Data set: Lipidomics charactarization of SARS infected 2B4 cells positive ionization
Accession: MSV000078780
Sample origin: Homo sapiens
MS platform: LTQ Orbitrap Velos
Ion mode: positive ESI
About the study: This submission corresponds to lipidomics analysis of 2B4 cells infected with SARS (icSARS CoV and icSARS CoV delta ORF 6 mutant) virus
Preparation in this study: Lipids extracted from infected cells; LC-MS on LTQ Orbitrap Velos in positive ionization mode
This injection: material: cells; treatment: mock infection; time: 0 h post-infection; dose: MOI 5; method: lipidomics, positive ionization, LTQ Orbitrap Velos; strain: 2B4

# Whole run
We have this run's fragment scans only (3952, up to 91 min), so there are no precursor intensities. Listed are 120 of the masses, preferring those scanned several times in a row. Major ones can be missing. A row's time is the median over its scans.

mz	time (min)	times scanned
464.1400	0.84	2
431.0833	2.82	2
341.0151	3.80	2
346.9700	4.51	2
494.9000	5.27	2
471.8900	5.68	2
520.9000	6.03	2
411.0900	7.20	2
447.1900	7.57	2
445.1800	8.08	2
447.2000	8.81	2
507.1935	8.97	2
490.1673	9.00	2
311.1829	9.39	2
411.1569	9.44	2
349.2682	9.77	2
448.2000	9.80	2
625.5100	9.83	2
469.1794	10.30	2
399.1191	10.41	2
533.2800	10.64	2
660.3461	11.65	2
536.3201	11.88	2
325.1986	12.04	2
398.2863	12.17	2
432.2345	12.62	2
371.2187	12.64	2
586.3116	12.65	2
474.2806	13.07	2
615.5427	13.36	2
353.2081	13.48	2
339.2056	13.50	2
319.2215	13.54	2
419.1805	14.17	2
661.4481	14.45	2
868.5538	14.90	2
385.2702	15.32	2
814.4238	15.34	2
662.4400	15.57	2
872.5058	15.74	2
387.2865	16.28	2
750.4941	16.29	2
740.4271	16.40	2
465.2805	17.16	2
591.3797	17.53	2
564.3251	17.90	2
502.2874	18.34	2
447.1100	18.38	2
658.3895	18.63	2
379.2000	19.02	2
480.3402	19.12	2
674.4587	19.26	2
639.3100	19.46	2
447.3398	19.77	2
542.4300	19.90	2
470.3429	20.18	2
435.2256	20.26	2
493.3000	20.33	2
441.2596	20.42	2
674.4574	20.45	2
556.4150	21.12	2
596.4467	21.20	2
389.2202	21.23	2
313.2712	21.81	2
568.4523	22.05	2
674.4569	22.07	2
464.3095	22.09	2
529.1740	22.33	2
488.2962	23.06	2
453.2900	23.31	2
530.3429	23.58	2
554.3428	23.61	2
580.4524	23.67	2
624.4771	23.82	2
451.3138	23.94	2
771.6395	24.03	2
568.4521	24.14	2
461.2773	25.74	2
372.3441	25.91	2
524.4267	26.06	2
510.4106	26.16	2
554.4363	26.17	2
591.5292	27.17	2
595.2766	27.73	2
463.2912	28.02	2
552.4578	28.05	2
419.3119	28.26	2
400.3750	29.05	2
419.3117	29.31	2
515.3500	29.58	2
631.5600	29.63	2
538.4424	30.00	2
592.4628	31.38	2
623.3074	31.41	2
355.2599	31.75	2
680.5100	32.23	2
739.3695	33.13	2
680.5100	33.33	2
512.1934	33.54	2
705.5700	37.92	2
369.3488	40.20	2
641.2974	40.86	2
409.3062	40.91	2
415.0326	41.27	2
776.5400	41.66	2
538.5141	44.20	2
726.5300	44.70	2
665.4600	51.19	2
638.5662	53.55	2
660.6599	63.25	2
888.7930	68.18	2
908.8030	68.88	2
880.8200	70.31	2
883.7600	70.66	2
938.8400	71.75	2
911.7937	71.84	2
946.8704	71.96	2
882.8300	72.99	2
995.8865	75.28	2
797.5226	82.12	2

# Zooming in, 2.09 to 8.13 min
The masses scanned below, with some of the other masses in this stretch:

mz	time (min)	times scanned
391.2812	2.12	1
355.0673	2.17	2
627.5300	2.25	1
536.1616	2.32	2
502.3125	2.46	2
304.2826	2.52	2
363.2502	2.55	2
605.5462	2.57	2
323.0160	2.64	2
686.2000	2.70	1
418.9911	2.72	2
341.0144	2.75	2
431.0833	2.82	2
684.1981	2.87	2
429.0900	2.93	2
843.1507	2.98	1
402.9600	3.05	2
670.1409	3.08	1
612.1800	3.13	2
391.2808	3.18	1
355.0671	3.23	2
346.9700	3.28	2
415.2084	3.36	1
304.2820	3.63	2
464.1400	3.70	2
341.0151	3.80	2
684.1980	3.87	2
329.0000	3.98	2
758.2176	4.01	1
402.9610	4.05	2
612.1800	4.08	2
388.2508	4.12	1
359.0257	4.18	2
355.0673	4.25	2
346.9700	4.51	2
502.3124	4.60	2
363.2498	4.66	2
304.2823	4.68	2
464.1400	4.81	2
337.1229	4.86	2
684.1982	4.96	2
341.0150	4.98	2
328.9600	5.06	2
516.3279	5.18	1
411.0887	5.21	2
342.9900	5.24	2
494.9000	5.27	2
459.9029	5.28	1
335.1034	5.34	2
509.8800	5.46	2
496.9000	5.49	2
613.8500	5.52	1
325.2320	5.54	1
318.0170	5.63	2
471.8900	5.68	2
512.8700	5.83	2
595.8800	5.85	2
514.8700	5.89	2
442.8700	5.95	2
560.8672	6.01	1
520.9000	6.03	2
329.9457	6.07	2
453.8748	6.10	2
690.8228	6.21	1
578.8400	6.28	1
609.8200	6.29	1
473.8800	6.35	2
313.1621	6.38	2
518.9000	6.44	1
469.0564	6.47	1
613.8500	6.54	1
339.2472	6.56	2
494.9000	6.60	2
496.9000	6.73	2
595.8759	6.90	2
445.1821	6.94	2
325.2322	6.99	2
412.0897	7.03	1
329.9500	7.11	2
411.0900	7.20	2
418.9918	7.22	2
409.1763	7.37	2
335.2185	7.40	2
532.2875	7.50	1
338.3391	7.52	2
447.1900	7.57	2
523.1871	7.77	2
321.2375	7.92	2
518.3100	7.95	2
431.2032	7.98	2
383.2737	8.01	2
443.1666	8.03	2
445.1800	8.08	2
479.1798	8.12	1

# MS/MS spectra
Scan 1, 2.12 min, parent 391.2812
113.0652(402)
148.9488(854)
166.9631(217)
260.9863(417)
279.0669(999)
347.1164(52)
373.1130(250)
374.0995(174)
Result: Best ion formula, uncertain: C24H39O4+. This scan alone may not settle the call. Much of the strong signal is not assigned to this ion.

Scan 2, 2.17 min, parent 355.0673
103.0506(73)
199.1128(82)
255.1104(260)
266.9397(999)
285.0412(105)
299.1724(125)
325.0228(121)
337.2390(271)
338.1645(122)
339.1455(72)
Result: Likely siloxane background ion. This scan alone may not settle the call. (p = 0.93)

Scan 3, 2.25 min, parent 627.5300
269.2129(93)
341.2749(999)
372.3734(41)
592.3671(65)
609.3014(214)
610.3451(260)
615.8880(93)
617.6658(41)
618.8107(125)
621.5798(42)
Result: Best ion formula, uncertain: C41H71O4+. Much of the strong signal is not assigned to this ion.

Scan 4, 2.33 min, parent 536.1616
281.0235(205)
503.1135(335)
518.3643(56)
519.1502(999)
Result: Likely siloxane background ion. This scan alone may not settle the call. (p = 0.93)

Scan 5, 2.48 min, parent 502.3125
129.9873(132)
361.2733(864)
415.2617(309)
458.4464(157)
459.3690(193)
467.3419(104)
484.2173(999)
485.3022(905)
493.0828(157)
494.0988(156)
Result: Best ion formula, uncertain: C29H44NO6+. This scan alone may not settle the call. Much of the strong signal is not assigned to this ion.

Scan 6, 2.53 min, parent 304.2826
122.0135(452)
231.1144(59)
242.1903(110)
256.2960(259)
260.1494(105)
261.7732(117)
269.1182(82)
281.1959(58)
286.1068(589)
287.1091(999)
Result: Ion formula C17H38NO3+; adduct and structure open. This scan alone may not settle the call. Much of the strong signal is not assigned to this ion.

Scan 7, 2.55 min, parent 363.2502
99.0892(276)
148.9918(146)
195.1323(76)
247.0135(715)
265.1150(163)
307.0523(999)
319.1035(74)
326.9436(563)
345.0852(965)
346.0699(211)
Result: Best ion formula, uncertain: C22H35O4+. This scan alone may not settle the call. Much of the strong signal is not assigned to this ion.

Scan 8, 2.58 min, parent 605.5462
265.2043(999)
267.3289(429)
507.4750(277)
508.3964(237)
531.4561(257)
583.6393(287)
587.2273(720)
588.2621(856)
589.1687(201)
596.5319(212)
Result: Ion formula C39H73O4+; adduct and structure open. This scan alone may not settle the call.

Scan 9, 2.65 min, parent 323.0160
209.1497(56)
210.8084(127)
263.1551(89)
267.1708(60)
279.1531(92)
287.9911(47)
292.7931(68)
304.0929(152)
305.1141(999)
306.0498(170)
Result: Ion C9H13N2O7P2+, likely [M+H]+ of C9H12N2O7P2; structure open.

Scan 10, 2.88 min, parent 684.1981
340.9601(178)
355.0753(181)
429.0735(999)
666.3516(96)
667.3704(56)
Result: Likely siloxane background ion. This scan alone may not settle the call. (p = 0.93)

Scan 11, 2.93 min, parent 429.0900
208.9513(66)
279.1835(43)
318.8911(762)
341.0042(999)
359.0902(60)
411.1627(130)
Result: Likely inorganic or metal-containing ion. This scan alone may not settle the call. (p = 0.77)

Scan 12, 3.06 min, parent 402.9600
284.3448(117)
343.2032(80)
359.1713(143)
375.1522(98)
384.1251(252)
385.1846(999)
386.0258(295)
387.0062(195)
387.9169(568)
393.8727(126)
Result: Likely inorganic or metal-containing ion. This scan alone may not settle the call. (p = 0.74)

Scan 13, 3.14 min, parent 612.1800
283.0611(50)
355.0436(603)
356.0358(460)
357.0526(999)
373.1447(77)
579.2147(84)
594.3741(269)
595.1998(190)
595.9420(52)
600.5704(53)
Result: Likely siloxane background ion. This scan alone may not settle the call. (p = 0.92)

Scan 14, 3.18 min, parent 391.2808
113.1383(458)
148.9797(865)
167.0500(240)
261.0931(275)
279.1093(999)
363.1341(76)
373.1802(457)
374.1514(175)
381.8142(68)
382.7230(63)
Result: Best ion formula, uncertain: C24H39O4+. This scan alone may not settle the call. Much of the strong signal is not assigned to this ion.

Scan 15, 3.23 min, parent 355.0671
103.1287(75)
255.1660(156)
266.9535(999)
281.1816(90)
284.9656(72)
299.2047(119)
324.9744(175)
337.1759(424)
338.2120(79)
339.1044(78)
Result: Likely siloxane background ion. This scan alone may not settle the call. (p = 0.93)

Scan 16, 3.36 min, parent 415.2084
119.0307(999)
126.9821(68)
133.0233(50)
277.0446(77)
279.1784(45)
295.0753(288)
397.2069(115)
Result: Best ion formula, uncertain: C24H31O6+. This scan alone may not settle the call. Much of the strong signal is not assigned to this ion.

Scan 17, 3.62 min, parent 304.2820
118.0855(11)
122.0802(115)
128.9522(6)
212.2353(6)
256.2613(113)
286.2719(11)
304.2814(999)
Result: Fragments: 286.2719 C17H36NO2+, 256.2613 C16H34NO+, 122.0802 C4H12NO3+, 118.0855 C5H12NO2+. [M+H]+ of C17H37NO3; a weak lead is N,N-bis(2-hydroxyethyl)tridecan-1-amine oxide, CCCCCCCCCCCCC[N+]([O-])(CCO)CCO or something close to it. (p = 0.52). Likely class: Organonitrogen compounds.
Possible structures for C17H37NO3 [M+H]+ (probability):
N,N-bis(2-hydroxyethyl)tridecan-1-amine oxide, CCCCCCCCCCCCC[N+]([O-])(CCO)CCO (0.39)
not listed (0.61)

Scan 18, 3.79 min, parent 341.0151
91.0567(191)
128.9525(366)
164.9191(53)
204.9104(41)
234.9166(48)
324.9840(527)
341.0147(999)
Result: Likely inorganic or metal-containing ion. (p = 0.80)

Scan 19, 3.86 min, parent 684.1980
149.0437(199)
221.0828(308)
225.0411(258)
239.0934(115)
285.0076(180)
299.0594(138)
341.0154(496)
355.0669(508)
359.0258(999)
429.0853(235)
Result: Likely siloxane background ion. (p = 0.95)

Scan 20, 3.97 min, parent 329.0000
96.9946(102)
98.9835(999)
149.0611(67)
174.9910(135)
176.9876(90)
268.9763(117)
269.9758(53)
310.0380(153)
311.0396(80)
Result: Fragments: 176.9876 C6H6KN2S+, 149.0611 C6H13O2S+, 98.9835 C2H4KO2+, 96.9946 CH5O3S+. Best ion formula, uncertain: C10H14KN2O4S2+. (p = 0.50).
Possible structures for C10H14N2O4S2 [M+K]+ (probability):
sultiame, NS(=O)(=O)c1ccc(N2CCCCS2(=O)=O)cc1 (0.43)
not listed (0.57)

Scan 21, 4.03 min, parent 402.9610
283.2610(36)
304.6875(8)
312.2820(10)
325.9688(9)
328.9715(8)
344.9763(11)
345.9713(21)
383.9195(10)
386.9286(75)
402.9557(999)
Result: Likely inorganic or metal-containing ion. (p = 0.80)

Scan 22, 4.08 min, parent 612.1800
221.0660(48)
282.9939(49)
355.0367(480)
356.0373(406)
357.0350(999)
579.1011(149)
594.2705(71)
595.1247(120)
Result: Likely siloxane background ion. This scan alone may not settle the call. (p = 0.92)

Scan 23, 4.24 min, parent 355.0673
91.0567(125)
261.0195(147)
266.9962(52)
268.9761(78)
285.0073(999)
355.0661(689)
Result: Likely siloxane background ion. (p = 0.95)

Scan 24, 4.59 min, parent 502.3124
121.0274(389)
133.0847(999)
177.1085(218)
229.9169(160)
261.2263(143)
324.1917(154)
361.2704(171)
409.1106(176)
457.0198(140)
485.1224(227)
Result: Best ion formula, uncertain: C29H44NO6+. This scan alone may not settle the call. (p = 0.70)

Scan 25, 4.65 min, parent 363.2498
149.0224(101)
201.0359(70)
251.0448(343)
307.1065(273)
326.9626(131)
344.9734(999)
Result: Best ion formula, uncertain: C22H35O4+. Much of the strong signal is not assigned to this ion.

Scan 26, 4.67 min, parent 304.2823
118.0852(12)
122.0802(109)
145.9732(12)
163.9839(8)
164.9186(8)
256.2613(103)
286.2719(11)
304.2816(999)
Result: Fragment formulas: 286.2719 C17H36NO2+, 256.2613 C16H34NO+, 122.0802 C4H12NO3+, 118.0852 C5H12NO2+. [M+H]+ of C17H37NO3; a weak lead is N,N-bis(2-hydroxyethyl)tridecan-1-amine oxide, CCCCCCCCCCCCC[N+]([O-])(CCO)CCO or something close to it. (p = 0.52).
Possible structures for C17H37NO3 [M+H]+ (probability):
N,N-bis(2-hydroxyethyl)tridecan-1-amine oxide, CCCCCCCCCCCCC[N+]([O-])(CCO)CCO (0.39)
not listed (0.61)

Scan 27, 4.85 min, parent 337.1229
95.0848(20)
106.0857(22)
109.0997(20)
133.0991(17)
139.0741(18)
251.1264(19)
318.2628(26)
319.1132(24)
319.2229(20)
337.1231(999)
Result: Precursor loses H2O to 319.1132. Peaks explained: 319.1132 C15H20NaO6+, 251.1264 C14H19O4+, 109.0997 C8H13+, 95.0848 C7H11+. Best ion formula, uncertain: C15H22NaO7+.

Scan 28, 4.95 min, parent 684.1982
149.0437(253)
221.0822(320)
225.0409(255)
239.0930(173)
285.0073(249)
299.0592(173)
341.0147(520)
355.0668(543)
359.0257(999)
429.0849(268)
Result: Likely siloxane background ion. (p = 0.95)

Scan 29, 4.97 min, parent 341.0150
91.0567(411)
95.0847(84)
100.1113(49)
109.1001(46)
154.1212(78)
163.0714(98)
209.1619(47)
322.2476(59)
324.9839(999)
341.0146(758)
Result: Small ions: 95.0847 C7H11+. Formula candidates: C14H14ClN2O2S2+ 0.35.

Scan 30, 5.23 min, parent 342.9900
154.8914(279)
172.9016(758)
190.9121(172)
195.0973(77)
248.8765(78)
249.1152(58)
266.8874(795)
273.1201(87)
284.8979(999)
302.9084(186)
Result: Likely inorganic or metal-containing ion. (p = 0.65)

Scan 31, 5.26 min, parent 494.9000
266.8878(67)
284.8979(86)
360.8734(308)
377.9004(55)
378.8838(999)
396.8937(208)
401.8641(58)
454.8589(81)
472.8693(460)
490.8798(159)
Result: Likely inorganic or metal-containing ion. (p = 0.80)

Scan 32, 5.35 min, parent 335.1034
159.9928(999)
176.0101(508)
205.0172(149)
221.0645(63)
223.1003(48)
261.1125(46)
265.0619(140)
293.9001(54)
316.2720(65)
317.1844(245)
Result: Ion C16H19N2O4S+, likely [M+H]+ of C16H18N2O4S; structure open. (p = 0.84)

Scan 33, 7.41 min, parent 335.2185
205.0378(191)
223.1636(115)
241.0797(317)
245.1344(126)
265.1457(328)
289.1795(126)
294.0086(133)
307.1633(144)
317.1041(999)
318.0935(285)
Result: Ion formula C20H31O4+; adduct and structure open. This scan alone may not settle the call. Much of the strong signal is not assigned to this ion.

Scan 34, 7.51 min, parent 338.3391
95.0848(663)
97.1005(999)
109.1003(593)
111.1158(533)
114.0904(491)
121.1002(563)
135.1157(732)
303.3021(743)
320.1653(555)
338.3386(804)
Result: Fragments: 303.3021 C22H39+, 135.1157 C10H15+, 121.1002 C9H13+, 109.1003 C8H13+, 97.1005 C7H13+, 95.0848 C7H11+. Ion C22H44NO+, likely [M+H]+ of C22H43NO; structure open. (p = 0.93) Likely class: Fatty Acyls.

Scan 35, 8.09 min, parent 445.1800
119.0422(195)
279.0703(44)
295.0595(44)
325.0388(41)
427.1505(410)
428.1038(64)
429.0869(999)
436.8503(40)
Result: Ion formula C24H29O8+; adduct and structure open. This scan alone may not settle the call. Much of the strong signal is not assigned to this ion.

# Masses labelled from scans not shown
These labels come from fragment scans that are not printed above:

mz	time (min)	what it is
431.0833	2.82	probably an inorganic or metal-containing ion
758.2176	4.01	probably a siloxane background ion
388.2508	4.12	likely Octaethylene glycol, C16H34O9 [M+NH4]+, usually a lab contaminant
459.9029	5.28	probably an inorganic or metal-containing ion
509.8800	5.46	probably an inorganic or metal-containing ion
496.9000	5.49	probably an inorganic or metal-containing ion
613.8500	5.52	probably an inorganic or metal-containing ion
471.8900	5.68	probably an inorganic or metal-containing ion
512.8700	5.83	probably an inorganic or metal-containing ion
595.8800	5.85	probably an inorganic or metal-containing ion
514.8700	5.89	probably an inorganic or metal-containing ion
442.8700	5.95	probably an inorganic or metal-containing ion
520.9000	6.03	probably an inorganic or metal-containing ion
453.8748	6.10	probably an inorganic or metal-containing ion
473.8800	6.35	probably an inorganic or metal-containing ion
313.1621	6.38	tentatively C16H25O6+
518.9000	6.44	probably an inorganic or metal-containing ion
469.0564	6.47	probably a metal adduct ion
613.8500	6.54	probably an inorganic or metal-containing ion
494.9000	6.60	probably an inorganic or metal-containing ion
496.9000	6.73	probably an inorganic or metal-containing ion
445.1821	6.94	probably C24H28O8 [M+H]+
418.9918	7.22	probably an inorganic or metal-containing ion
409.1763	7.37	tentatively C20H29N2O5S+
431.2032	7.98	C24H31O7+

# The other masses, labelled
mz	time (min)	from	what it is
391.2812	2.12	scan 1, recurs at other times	tentatively C24H39O4+ (the spectrum may be mixed) (perhaps background, or a peak's tail)
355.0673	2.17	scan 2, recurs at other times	probably a siloxane background ion (perhaps background, or a peak's tail)
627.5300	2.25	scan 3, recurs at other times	tentatively C41H71O4+ (the spectrum may be mixed) (perhaps background, or a peak's tail)
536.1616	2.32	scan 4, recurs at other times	probably a siloxane background ion (perhaps background, or a peak's tail)
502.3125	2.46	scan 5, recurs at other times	tentatively C29H44NO6+ (the spectrum may be mixed) (perhaps background, or a peak's tail)
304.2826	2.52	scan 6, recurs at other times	probably C17H38NO3+ (the spectrum may be mixed) (perhaps background, or a peak's tail)
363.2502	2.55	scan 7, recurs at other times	tentatively C22H35O4+ (the spectrum may be mixed) (perhaps background, or a peak's tail)
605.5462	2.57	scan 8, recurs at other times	probably C39H73O4+ (perhaps background, or a peak's tail)
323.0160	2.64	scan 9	probably C9H12N2O7P2 [M+H]+
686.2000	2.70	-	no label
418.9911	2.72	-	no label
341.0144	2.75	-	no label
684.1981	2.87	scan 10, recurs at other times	probably a siloxane background ion (perhaps background, or a peak's tail)
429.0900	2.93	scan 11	probably an inorganic or metal-containing ion
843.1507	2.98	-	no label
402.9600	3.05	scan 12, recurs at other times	probably an inorganic or metal-containing ion (perhaps background, or a peak's tail)
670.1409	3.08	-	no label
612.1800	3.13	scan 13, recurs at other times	probably a siloxane background ion (perhaps background, or a peak's tail)
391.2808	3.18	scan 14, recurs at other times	tentatively C24H39O4+ (the spectrum may be mixed) (perhaps background, or a peak's tail)
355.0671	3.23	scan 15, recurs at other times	probably a siloxane background ion (perhaps background, or a peak's tail)
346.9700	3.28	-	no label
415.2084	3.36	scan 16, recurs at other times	tentatively C24H31O6+ (the spectrum may be mixed) (perhaps background, or a peak's tail)
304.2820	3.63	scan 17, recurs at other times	tentatively N,N-bis(2-hydroxyethyl)tridecan-1-amine oxide or an isomer, C17H37NO3 [M+H]+, usually a lab contaminant (perhaps background, or a peak's tail)
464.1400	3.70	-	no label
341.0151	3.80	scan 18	probably an inorganic or metal-containing ion
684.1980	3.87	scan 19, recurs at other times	probably a siloxane background ion (perhaps background, or a peak's tail)
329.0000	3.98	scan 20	tentatively C10H14KN2O4S2+
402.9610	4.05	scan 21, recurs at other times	probably an inorganic or metal-containing ion (perhaps background, or a peak's tail)
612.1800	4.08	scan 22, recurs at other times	probably a siloxane background ion (perhaps background, or a peak's tail)
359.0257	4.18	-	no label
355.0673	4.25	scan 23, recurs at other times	probably a siloxane background ion (perhaps background, or a peak's tail)
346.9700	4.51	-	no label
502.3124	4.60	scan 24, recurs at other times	tentatively C29H44NO6+ (perhaps background, or a peak's tail)
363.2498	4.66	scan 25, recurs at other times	tentatively C22H35O4+ (the spectrum may be mixed) (perhaps background, or a peak's tail)
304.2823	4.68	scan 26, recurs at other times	tentatively N,N-bis(2-hydroxyethyl)tridecan-1-amine oxide or an isomer, C17H37NO3 [M+H]+, usually a lab contaminant (perhaps background, or a peak's tail)
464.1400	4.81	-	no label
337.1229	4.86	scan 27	tentatively C15H22NaO7+
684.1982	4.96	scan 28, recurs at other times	probably a siloxane background ion (perhaps background, or a peak's tail)
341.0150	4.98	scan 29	no label
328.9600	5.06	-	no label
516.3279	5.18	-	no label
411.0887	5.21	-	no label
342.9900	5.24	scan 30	probably an inorganic or metal-containing ion
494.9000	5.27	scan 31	probably an inorganic or metal-containing ion
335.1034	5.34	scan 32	probably C16H18N2O4S [M+H]+
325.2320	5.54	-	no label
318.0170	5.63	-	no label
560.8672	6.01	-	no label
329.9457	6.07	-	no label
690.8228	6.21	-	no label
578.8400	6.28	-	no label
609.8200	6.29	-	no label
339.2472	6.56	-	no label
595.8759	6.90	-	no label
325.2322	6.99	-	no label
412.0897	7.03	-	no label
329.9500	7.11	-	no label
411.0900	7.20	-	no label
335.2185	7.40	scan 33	probably C20H31O4+ (the spectrum may be mixed)
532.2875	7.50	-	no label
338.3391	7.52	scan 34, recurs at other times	probably C22H43NO [M+H]+ (perhaps background, or a peak's tail)
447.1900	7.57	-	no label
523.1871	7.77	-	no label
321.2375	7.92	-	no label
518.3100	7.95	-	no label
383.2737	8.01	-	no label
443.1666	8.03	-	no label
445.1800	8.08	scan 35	probably C24H29O8+ (the spectrum may be mixed)
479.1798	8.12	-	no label